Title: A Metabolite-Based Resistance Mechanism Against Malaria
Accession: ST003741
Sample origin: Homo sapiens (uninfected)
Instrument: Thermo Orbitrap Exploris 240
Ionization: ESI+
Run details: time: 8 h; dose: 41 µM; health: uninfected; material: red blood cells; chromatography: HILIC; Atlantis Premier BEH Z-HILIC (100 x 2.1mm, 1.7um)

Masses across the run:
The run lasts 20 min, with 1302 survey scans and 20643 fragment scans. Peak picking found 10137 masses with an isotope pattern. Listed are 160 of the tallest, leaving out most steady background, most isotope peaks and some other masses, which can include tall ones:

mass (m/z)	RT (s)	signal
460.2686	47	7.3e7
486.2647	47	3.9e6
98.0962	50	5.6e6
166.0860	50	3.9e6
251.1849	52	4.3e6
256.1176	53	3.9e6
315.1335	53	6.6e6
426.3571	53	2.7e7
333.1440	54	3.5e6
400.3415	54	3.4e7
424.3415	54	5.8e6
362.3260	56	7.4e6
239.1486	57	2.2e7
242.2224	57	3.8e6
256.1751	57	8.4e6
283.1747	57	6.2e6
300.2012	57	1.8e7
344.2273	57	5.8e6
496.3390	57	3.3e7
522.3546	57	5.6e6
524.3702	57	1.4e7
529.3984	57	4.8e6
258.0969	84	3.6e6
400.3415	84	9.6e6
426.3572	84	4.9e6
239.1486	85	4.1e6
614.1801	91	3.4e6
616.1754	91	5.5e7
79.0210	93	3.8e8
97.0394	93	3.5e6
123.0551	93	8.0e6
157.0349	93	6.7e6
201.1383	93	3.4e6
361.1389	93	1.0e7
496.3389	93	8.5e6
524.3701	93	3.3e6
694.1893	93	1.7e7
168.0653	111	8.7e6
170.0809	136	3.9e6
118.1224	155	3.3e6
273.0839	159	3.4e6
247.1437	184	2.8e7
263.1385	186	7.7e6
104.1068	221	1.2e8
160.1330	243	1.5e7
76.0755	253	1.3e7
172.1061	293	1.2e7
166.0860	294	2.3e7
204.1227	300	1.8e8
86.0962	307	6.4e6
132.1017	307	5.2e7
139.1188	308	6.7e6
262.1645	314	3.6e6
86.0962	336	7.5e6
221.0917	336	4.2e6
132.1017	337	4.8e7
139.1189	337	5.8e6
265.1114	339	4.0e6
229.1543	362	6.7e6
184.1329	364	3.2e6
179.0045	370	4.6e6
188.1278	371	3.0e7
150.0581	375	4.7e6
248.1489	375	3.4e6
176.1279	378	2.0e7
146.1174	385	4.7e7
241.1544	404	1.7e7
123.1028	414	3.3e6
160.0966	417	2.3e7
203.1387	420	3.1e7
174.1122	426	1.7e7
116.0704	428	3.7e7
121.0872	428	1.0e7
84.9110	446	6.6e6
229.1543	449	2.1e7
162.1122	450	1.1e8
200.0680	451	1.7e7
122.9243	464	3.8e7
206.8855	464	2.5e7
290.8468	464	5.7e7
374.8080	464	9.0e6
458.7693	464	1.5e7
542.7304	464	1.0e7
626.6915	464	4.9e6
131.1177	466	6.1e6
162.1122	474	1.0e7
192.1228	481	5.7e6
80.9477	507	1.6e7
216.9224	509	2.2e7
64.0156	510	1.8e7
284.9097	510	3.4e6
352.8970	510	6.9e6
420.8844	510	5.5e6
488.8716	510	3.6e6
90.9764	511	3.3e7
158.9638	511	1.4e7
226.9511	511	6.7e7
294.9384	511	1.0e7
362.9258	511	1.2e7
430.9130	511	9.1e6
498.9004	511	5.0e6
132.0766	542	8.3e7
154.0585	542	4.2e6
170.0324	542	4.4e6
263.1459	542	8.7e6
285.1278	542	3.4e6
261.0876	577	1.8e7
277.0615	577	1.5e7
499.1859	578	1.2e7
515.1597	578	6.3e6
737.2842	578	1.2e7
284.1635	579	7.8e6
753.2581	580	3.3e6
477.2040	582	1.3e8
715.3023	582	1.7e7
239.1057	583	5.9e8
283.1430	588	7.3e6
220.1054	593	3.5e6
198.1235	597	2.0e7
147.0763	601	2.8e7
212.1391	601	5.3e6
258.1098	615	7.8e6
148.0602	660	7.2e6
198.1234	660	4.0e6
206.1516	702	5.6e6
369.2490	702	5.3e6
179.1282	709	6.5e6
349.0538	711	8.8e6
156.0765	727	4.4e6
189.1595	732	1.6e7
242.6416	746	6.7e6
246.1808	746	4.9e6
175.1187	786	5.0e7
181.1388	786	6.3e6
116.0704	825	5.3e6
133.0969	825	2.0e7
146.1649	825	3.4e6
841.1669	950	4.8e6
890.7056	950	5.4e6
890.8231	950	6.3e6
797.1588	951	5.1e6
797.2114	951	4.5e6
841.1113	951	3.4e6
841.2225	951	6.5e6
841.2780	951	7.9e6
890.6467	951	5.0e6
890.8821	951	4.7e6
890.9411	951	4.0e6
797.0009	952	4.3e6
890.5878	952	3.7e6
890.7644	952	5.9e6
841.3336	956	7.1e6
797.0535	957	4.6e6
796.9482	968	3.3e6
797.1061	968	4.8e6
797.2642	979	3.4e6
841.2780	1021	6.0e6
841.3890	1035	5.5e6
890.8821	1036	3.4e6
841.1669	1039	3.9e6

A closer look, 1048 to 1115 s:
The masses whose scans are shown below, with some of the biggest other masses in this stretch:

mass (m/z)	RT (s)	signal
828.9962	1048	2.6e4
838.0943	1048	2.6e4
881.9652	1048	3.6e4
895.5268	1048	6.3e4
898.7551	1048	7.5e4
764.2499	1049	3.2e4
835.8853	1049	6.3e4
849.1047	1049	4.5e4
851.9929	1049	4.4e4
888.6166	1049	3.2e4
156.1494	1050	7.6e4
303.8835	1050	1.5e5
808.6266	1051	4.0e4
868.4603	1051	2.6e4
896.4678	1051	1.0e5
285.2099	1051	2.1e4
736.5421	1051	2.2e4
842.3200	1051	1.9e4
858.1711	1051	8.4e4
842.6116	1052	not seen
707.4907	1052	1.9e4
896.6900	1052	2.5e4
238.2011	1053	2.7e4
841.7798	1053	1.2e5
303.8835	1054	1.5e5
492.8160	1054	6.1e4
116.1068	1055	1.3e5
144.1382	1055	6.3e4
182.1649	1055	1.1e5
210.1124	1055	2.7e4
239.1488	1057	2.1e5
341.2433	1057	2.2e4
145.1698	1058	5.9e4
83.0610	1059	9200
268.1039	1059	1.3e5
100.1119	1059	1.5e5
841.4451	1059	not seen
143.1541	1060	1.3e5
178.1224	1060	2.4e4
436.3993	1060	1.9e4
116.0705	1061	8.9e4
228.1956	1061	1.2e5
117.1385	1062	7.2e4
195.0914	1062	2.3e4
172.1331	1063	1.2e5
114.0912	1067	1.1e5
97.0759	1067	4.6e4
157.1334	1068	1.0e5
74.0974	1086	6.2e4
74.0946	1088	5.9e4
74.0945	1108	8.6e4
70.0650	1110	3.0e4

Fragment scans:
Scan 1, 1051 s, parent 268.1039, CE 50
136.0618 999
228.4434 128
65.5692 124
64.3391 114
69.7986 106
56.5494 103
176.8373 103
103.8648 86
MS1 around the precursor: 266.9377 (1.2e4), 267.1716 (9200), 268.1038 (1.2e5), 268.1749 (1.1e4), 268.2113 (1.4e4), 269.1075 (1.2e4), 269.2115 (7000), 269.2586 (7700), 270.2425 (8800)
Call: Ion formula C10H14N5O4+; adduct and structure open. Estimated probability 0.93.
Possible structures for C10H13N5O4 [M+H]+ (probability): 2-(hydroxymethyl)-5-(2-imino-1H-purin-9-yl)oxolane-3,4-diol, N=c1nc2c(c[nH]1)ncn2C1OC(CO)C(O)C1O (15%); Adenosine, Nc1ncnc2c1ncn2C1OC(CO)C(O)C1O (5%); 2-(6-aminopurin-9-yl)oxane-3,4,5-triol, Nc1ncnc2c1ncn2C1OCC(O)C(O)C1O (4%); something else (76%)
Peak assignments: 136.0618 C5H6N5+

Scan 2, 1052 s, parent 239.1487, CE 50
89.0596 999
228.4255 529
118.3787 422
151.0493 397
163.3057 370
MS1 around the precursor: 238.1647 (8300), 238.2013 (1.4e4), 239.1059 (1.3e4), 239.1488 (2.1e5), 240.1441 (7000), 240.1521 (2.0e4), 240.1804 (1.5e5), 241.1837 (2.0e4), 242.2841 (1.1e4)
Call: Ion formula C10H23O6+; adduct and structure open. This scan alone may not settle the call. Much of the strong signal is not assigned to this ion.

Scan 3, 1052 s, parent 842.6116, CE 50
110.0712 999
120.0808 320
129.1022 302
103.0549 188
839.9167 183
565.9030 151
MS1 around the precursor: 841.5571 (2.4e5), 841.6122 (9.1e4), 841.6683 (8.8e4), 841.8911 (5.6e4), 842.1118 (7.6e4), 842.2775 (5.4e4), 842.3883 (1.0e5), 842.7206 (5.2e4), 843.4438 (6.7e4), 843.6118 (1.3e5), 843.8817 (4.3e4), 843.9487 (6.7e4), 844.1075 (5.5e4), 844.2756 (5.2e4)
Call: Low-mass fragments fit 129.1022 C6H13N2O+, 120.0808 C8H10N+, 110.0712 C5H8N3+. Formula: undetermined. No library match.

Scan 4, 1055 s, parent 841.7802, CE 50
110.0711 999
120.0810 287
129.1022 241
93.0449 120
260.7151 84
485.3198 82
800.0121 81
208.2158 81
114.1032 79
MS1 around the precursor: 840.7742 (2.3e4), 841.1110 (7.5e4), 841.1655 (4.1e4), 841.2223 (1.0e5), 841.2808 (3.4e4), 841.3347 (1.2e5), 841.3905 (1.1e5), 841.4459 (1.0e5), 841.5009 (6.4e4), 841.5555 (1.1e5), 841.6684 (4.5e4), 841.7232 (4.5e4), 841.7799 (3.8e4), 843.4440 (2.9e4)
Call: Low-mass fragments fit 129.1022 C6H13N2O+, 120.0810 C8H10N+, 110.0711 C5H8N3+, 93.0449 C5H5N2+. Formula: undetermined. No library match. The spectrum may be mixed.

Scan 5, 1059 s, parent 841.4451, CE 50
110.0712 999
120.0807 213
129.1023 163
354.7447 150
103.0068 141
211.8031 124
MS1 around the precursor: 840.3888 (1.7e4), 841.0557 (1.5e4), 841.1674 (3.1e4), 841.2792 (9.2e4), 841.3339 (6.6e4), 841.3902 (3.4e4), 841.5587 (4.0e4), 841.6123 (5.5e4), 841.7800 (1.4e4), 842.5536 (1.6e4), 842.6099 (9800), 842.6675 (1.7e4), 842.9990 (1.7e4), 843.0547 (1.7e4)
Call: Low-mass fragments fit 129.1023 C6H13N2O+, 120.0807 C8H10N+, 110.0712 C5H8N3+. Formula: undetermined. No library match.

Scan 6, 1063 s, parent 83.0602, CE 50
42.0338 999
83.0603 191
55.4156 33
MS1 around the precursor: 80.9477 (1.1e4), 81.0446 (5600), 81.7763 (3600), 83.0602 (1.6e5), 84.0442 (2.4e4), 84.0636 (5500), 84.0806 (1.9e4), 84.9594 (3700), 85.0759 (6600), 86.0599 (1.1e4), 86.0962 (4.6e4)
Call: Ion formula C4H7N2+; adduct and structure open. This scan alone may not settle the call. Estimated probability 0.96.
Peak assignments: 83.0603 C4H7N2+ (precursor); 42.0338 C2H4N+ (loss of C2H3N)

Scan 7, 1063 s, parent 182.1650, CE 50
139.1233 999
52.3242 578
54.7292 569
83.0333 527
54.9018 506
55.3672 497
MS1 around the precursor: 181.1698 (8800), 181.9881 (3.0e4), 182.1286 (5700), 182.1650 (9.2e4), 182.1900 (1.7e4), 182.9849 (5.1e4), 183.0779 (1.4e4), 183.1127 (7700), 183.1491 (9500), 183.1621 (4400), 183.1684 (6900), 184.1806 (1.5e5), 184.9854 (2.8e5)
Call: Ion formula C10H20N3+; adduct and structure open. This scan alone may not settle the call. Much of the strong signal is not assigned to this ion.

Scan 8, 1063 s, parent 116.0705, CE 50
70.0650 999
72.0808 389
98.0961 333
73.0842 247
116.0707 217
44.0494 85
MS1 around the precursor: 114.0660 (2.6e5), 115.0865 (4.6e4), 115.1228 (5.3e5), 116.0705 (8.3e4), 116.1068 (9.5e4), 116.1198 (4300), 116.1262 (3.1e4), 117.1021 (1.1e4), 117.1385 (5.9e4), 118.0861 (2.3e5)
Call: C5H10NO2+; most likely C5H9NO2 as [M+H]+. No structure assigned. Estimated probability 0.87. The spectrum may be mixed.
Possible structures for C5H9NO2 [M+H]+ (probability): Proline, O=C(O)C1CCCN1 (43%); 3-amino-4-methyloxolan-2-one, CC1COC(=O)C1N (3%); something else (54%)
Peak assignments: 116.0707 C5H10NO2+ (precursor); 72.0808 C4H10N+ (loss of CO2); 70.0650 C4H8N+ (loss of CH2O2); 44.0494 C2H6N+ (loss of C3H4O2)

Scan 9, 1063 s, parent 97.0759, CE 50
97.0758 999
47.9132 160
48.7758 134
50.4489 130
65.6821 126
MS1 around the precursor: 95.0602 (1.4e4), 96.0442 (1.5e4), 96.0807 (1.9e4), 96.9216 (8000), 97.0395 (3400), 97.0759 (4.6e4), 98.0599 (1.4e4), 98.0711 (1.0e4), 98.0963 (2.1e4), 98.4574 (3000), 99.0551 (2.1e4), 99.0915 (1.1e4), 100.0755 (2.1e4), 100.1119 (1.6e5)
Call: Best ion formula, uncertain: C5H9N2+. Possibly formed in the source.

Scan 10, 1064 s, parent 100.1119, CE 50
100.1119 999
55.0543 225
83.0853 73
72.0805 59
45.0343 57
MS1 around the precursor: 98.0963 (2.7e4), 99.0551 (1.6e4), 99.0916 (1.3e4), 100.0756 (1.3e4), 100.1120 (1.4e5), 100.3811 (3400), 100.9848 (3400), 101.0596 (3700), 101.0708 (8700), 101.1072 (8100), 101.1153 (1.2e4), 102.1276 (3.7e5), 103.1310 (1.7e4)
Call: C6H14N+; most likely C6H13N as [M+H]+. No structure assigned. Estimated probability 0.84.
Peak assignments: 100.1119 C6H14N+ (precursor); 83.0853 C6H11+ (loss of NH3); 72.0805 C4H10N+ (loss of C2H4); 55.0543 C4H7+ (loss of C2H7N)

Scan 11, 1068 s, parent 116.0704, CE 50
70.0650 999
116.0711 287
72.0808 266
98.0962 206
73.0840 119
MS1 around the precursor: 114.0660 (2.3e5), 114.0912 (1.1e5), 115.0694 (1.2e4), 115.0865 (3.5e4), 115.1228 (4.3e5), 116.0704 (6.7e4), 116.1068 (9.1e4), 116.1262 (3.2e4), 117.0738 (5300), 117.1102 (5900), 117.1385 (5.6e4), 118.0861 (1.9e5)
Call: [M+H]+ of C5H9NO2: Proline, O=C(O)C1CCCN1. Estimated probability 0.94. Class: Carboxylic acids and derivatives.
Possible structures for C5H9NO2 [M+H]+ (probability): Proline, O=C(O)C1CCCN1 (94%); something else (6%)
Peak assignments: 116.0711 C5H10NO2+ (precursor); 72.0808 C4H10N+ (loss of CO2); 70.0650 C4H8N+ pyrrolinium (proline/pyrrolidine immonium)

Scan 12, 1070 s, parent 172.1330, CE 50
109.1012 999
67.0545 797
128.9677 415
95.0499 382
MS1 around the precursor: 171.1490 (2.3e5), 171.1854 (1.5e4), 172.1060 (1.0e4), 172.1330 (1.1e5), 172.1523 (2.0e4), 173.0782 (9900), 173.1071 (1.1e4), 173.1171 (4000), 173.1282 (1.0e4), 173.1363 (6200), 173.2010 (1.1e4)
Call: Ion formula C9H18NO2+; adduct and structure open. Estimated probability 1.00.
Peak assignments: 109.1012 C8H13+ (loss of CH5NO2); 95.0499 C6H7O+; 67.0545 C5H7+

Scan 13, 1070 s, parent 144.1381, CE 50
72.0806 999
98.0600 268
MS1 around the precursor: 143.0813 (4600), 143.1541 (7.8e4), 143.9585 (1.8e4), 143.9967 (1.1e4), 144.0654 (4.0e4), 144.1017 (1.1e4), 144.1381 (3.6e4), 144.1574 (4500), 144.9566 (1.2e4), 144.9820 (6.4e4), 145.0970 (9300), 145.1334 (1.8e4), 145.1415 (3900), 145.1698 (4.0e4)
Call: Ion formula C8H18NO+; adduct and structure open. Estimated probability 1.00.
Peak assignments: 72.0806 C4H10N+ (loss of C4H8O)

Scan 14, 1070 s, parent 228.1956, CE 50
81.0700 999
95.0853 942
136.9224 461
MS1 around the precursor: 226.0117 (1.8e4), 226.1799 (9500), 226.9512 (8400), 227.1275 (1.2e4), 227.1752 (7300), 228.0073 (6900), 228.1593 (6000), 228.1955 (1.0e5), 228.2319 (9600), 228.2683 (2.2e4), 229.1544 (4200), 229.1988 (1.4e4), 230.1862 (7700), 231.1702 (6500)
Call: Ion formula C13H26NO2+; adduct and structure open. Estimated probability 1.00.
Peak assignments: 95.0853 C7H11+; 81.0700 C6H9+

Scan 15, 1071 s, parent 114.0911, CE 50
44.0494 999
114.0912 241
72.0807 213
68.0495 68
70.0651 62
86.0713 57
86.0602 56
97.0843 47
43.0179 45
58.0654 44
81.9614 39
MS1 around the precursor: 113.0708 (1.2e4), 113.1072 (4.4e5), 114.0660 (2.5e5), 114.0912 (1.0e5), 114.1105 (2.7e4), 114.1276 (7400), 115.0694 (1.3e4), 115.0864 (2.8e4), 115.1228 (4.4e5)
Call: Ion formula C6H12NO+; adduct and structure open. Estimated probability 0.97.
Peak assignments: 114.0912 C6H12NO+ (precursor); 86.0602 C4H8NO+ (loss of C2H4); 72.0807 C4H10N+ (loss of C2H2O); 70.0651 C4H8N+ (loss of C2H4O); 68.0495 C4H6N+ (loss of C2H6O); 58.0654 C3H8N+ (loss of C3H4O); 44.0494 C2H6N+ (loss of C4H6O); 43.0179 C2H3O+ (loss of C4H9N)

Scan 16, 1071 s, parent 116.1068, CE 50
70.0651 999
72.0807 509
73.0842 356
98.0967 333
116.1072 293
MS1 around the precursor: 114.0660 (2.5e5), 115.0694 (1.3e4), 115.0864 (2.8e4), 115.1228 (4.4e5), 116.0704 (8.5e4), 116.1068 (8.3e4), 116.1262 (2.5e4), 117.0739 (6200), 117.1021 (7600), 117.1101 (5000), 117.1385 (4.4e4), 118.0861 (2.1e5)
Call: Ion formula C6H14NO+; adduct and structure open. Estimated probability 1.00.
Peak assignments: 116.1072 C6H14NO+ (precursor); 98.0967 C6H12N+ (loss of H2O); 72.0807 C4H10N+ (loss of C2H4O); 70.0651 C4H8N+ (loss of C2H6O)

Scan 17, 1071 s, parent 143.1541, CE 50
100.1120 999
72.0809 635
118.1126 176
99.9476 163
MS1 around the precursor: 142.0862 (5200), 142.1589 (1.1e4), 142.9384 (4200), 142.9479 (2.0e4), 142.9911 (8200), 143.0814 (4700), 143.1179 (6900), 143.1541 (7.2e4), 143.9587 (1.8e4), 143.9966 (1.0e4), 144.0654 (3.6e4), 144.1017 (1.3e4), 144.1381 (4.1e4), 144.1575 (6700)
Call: Ion formula C8H19N2+; adduct and structure open. Estimated probability 0.99.
Peak assignments: 100.1120 C6H14N+ (loss of C2H5N); 72.0809 C4H10N+ (loss of C4H9N)

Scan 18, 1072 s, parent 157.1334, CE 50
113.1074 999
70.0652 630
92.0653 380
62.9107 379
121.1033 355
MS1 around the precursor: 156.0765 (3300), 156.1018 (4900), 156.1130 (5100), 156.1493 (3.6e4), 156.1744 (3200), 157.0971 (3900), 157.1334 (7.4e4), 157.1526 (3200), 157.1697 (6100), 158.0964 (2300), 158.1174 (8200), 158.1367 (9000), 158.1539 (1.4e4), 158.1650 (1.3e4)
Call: Ion formula C8H17N2O+; adduct and structure open. Estimated probability 0.99.
Peak assignments: 113.1074 C6H13N2+ (loss of C2H4O); 70.0652 C4H8N+ (loss of C4H9NO)

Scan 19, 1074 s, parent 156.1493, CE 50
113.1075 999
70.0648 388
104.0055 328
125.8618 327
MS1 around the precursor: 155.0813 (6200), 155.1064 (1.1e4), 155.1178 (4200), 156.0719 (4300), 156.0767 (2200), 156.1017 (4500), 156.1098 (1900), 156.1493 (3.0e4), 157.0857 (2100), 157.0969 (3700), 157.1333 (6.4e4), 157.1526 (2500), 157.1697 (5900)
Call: C8H18N3+; most likely C8H17N3 as [M+H]+. No structure assigned. Estimated probability 0.91.
Possible structures for C8H17N3 [M+H]+ (probability): 1-[2-(aziridin-1-yl)ethyl]piperazine, C1CN(CCN2CC2)CCN1 (28%); something else (72%)
Peak assignments: 113.1075 C6H13N2+ (loss of C2H5N); 70.0648 C4H8N+ (loss of C4H10N2)

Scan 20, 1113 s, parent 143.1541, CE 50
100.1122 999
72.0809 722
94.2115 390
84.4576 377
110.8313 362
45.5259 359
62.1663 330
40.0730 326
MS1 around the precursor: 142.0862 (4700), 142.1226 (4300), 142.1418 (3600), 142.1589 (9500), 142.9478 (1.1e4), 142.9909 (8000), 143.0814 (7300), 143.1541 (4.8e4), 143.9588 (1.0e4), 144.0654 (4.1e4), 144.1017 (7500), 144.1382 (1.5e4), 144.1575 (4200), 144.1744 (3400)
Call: Ion formula C8H19N2+; adduct and structure open. Much of the strong signal is not assigned to this ion.

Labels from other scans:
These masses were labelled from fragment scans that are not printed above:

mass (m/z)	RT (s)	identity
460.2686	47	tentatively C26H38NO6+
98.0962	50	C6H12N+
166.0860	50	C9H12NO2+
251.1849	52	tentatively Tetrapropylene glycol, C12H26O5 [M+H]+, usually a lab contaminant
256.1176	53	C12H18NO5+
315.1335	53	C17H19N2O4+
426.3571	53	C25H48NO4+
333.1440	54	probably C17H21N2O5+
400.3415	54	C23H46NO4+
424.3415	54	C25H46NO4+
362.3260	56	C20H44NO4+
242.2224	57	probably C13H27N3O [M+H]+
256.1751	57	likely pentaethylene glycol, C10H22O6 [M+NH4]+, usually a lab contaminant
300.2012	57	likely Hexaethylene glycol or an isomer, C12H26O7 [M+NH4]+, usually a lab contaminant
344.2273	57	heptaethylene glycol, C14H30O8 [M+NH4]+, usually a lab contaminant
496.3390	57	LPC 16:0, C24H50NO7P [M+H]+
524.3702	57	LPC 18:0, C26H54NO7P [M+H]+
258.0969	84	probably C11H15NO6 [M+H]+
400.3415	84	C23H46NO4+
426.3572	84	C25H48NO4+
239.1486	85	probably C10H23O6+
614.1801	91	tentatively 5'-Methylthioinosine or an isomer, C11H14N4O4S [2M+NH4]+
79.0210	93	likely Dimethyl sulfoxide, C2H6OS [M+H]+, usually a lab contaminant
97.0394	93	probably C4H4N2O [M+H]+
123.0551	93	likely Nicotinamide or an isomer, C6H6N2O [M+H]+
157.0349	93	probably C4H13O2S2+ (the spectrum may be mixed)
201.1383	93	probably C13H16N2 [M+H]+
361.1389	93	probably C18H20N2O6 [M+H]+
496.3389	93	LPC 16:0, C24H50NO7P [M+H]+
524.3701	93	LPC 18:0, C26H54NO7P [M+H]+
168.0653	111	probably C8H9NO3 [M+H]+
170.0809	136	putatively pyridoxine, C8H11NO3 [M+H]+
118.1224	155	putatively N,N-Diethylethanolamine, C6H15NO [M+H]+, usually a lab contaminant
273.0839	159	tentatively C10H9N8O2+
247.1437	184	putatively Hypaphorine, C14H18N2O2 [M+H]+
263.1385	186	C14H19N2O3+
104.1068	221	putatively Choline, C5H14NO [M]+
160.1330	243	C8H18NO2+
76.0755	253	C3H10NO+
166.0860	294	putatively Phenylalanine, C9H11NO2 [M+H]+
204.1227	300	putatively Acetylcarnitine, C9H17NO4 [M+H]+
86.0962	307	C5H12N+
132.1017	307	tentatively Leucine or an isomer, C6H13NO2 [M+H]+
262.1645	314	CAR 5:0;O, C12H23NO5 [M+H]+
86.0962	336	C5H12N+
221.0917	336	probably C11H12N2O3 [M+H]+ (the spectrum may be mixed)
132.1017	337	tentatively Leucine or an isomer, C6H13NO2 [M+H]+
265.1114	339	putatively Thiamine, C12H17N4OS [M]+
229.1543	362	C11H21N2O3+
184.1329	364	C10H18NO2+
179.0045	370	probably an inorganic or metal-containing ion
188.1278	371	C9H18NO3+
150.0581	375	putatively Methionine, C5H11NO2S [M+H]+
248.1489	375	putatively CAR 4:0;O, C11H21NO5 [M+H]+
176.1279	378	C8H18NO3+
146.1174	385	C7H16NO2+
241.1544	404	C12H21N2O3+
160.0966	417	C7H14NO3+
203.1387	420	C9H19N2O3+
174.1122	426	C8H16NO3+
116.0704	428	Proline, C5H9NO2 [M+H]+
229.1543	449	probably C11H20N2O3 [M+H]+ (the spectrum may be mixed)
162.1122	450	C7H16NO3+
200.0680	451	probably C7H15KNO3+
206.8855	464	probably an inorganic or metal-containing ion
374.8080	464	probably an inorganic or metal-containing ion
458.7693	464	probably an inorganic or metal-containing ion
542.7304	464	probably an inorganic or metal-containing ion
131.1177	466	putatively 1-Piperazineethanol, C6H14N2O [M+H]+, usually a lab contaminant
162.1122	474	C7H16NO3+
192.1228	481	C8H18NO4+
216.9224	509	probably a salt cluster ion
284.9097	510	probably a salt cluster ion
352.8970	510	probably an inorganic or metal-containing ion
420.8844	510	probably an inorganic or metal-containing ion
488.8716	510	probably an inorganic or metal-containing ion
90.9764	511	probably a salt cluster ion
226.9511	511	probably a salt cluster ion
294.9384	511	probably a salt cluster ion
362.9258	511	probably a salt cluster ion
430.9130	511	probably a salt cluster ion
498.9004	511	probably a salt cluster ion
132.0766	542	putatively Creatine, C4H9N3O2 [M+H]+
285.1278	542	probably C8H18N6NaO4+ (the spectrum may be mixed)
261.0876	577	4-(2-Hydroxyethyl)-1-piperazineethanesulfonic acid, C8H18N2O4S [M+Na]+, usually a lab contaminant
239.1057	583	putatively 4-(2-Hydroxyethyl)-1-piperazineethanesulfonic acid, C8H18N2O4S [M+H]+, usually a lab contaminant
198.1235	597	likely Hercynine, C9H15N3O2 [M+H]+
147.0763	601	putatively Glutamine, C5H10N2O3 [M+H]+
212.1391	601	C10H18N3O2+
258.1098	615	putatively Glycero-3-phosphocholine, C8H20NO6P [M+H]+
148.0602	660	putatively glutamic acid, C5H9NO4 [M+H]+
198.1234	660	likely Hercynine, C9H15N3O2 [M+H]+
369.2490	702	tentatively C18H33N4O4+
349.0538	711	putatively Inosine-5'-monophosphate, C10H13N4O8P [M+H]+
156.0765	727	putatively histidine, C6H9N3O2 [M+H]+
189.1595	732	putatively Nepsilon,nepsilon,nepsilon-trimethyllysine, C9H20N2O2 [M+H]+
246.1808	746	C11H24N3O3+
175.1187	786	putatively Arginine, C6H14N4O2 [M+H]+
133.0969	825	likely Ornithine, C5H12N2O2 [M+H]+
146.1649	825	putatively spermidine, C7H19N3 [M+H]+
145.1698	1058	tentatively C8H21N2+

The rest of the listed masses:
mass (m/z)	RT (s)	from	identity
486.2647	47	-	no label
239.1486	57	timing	probably [M+H]+ of the molecule that gives 256.1751 (likely pentaethylene glycol), usually a lab contaminant
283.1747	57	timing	probably [M+H]+ of the molecule that gives 300.2012 (likely Hexaethylene glycol or an isomer), usually a lab contaminant
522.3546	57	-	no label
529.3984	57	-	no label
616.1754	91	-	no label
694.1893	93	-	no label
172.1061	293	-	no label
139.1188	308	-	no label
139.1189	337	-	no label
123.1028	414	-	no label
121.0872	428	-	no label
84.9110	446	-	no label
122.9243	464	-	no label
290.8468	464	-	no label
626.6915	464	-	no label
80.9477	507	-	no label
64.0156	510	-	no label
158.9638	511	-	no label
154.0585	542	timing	probably [M+Na]+ of the molecule that gives 132.0766 (putatively Creatine)
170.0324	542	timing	probably [M+K]+ of the molecule that gives 132.0766 (putatively Creatine)
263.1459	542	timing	probably [2M+H]+ of the molecule that gives 132.0766 (putatively Creatine)
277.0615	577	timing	probably [M+K]+ of the molecule that gives 261.0876 (C8H18N2O4S), usually a lab contaminant
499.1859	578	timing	probably [2M+Na]+ of the molecule that gives 261.0876 (C8H18N2O4S), usually a lab contaminant
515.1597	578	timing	probably [2M+K]+ of the molecule that gives 261.0876 (C8H18N2O4S), usually a lab contaminant
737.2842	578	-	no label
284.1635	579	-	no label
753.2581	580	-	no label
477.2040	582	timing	probably [2M+H]+ of the molecule that gives 239.1057 (C8H18N2O4S), usually a lab contaminant
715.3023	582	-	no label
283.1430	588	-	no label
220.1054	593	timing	probably [M+Na]+ of the molecule that gives 198.1235 (likely Hercynine)
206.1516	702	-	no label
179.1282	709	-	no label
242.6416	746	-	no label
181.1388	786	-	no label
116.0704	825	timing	probably [M+H-NH3]+ of the molecule that gives 133.0969 (likely Ornithine)
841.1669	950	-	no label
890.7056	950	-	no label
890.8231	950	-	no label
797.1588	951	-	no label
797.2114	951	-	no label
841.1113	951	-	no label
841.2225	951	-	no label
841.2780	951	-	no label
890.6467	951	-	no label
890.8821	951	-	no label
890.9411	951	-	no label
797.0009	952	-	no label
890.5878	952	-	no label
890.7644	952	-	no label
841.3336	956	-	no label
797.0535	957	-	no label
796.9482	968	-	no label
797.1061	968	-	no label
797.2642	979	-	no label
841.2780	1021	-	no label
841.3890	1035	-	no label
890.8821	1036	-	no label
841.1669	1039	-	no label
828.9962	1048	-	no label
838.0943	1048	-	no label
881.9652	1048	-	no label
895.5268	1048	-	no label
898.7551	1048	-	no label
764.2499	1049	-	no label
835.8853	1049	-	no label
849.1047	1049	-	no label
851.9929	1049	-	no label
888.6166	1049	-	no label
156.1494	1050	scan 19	probably C8H17N3 [M+H]+
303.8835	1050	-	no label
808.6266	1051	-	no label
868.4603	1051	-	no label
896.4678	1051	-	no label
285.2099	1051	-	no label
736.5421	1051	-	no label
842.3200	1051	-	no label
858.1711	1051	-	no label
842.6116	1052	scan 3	no label
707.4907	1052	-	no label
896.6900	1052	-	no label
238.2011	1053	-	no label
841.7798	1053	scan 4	no label
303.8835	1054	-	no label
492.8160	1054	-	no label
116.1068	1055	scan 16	C6H14NO+
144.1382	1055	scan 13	C8H18NO+
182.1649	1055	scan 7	probably C10H20N3+ (the spectrum may be mixed)
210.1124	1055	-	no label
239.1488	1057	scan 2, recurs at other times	probably C10H23O6+ (the spectrum may be mixed) (perhaps background, or a peak's tail)
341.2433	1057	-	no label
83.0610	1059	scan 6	probably C4H7N2+
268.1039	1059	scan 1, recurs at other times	C10H14N5O4+ (perhaps background, or a peak's tail)
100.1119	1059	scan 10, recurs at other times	probably C6H13N [M+H]+ (perhaps background, or a peak's tail)
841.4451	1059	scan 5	no label
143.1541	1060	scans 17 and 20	C8H19N2+
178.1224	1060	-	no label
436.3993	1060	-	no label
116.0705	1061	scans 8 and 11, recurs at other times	Proline, C5H9NO2 [M+H]+ (perhaps background, or a peak's tail)
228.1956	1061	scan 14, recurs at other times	C13H26NO2+ (perhaps background, or a peak's tail)
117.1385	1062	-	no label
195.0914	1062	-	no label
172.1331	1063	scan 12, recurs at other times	C9H18NO2+ (perhaps background, or a peak's tail)
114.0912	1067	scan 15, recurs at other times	C6H12NO+ (perhaps background, or a peak's tail)
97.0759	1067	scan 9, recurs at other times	tentatively C5H9N2+ (perhaps background, or a peak's tail)
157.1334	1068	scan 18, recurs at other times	C8H17N2O+ (perhaps background, or a peak's tail)
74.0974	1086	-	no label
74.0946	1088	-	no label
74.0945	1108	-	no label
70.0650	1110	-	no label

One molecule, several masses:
- At 57 s, 2 masses probably come from one molecule, likely Hexaethylene glycol or an isomer (C12H26O7), usually a lab contaminant: 300.2012 [M+NH4]+ and 283.1747 [M+H]+.
- At 57 s, 2 masses probably come from one molecule, likely pentaethylene glycol (C10H22O6), usually a lab contaminant: 256.1751 [M+NH4]+ and 239.1486 [M+H]+.
- At 542 s, 4 masses probably come from one molecule, putatively Creatine (C4H9N3O2): 132.0766 [M+H]+, 154.0585 [M+Na]+, 170.0324 [M+K]+ and 263.1459 [2M+H]+.
- At 577 s, 4 masses probably come from one molecule, 4-(2-Hydroxyethyl)-1-piperazineethanesulfonic acid (C8H18N2O4S), usually a lab contaminant: 261.0876 [M+Na]+, 277.0615 [M+K]+, 499.1859 [2M+Na]+ and 515.1597 [2M+K]+.
- At 583 s, 2 masses probably come from one molecule, putatively 4-(2-Hydroxyethyl)-1-piperazineethanesulfonic acid (C8H18N2O4S), usually a lab contaminant: 239.1057 [M+H]+ and 477.2040 [2M+H]+.
- At 597 s, 2 masses probably come from one molecule, likely Hercynine (C9H15N3O2): 198.1235 [M+H]+ and 220.1054 [M+Na]+.
- At 825 s, 2 masses probably come from one molecule, likely Ornithine (C5H12N2O2): 133.0969 [M+H]+ and 116.0704 [M+H-NH3]+.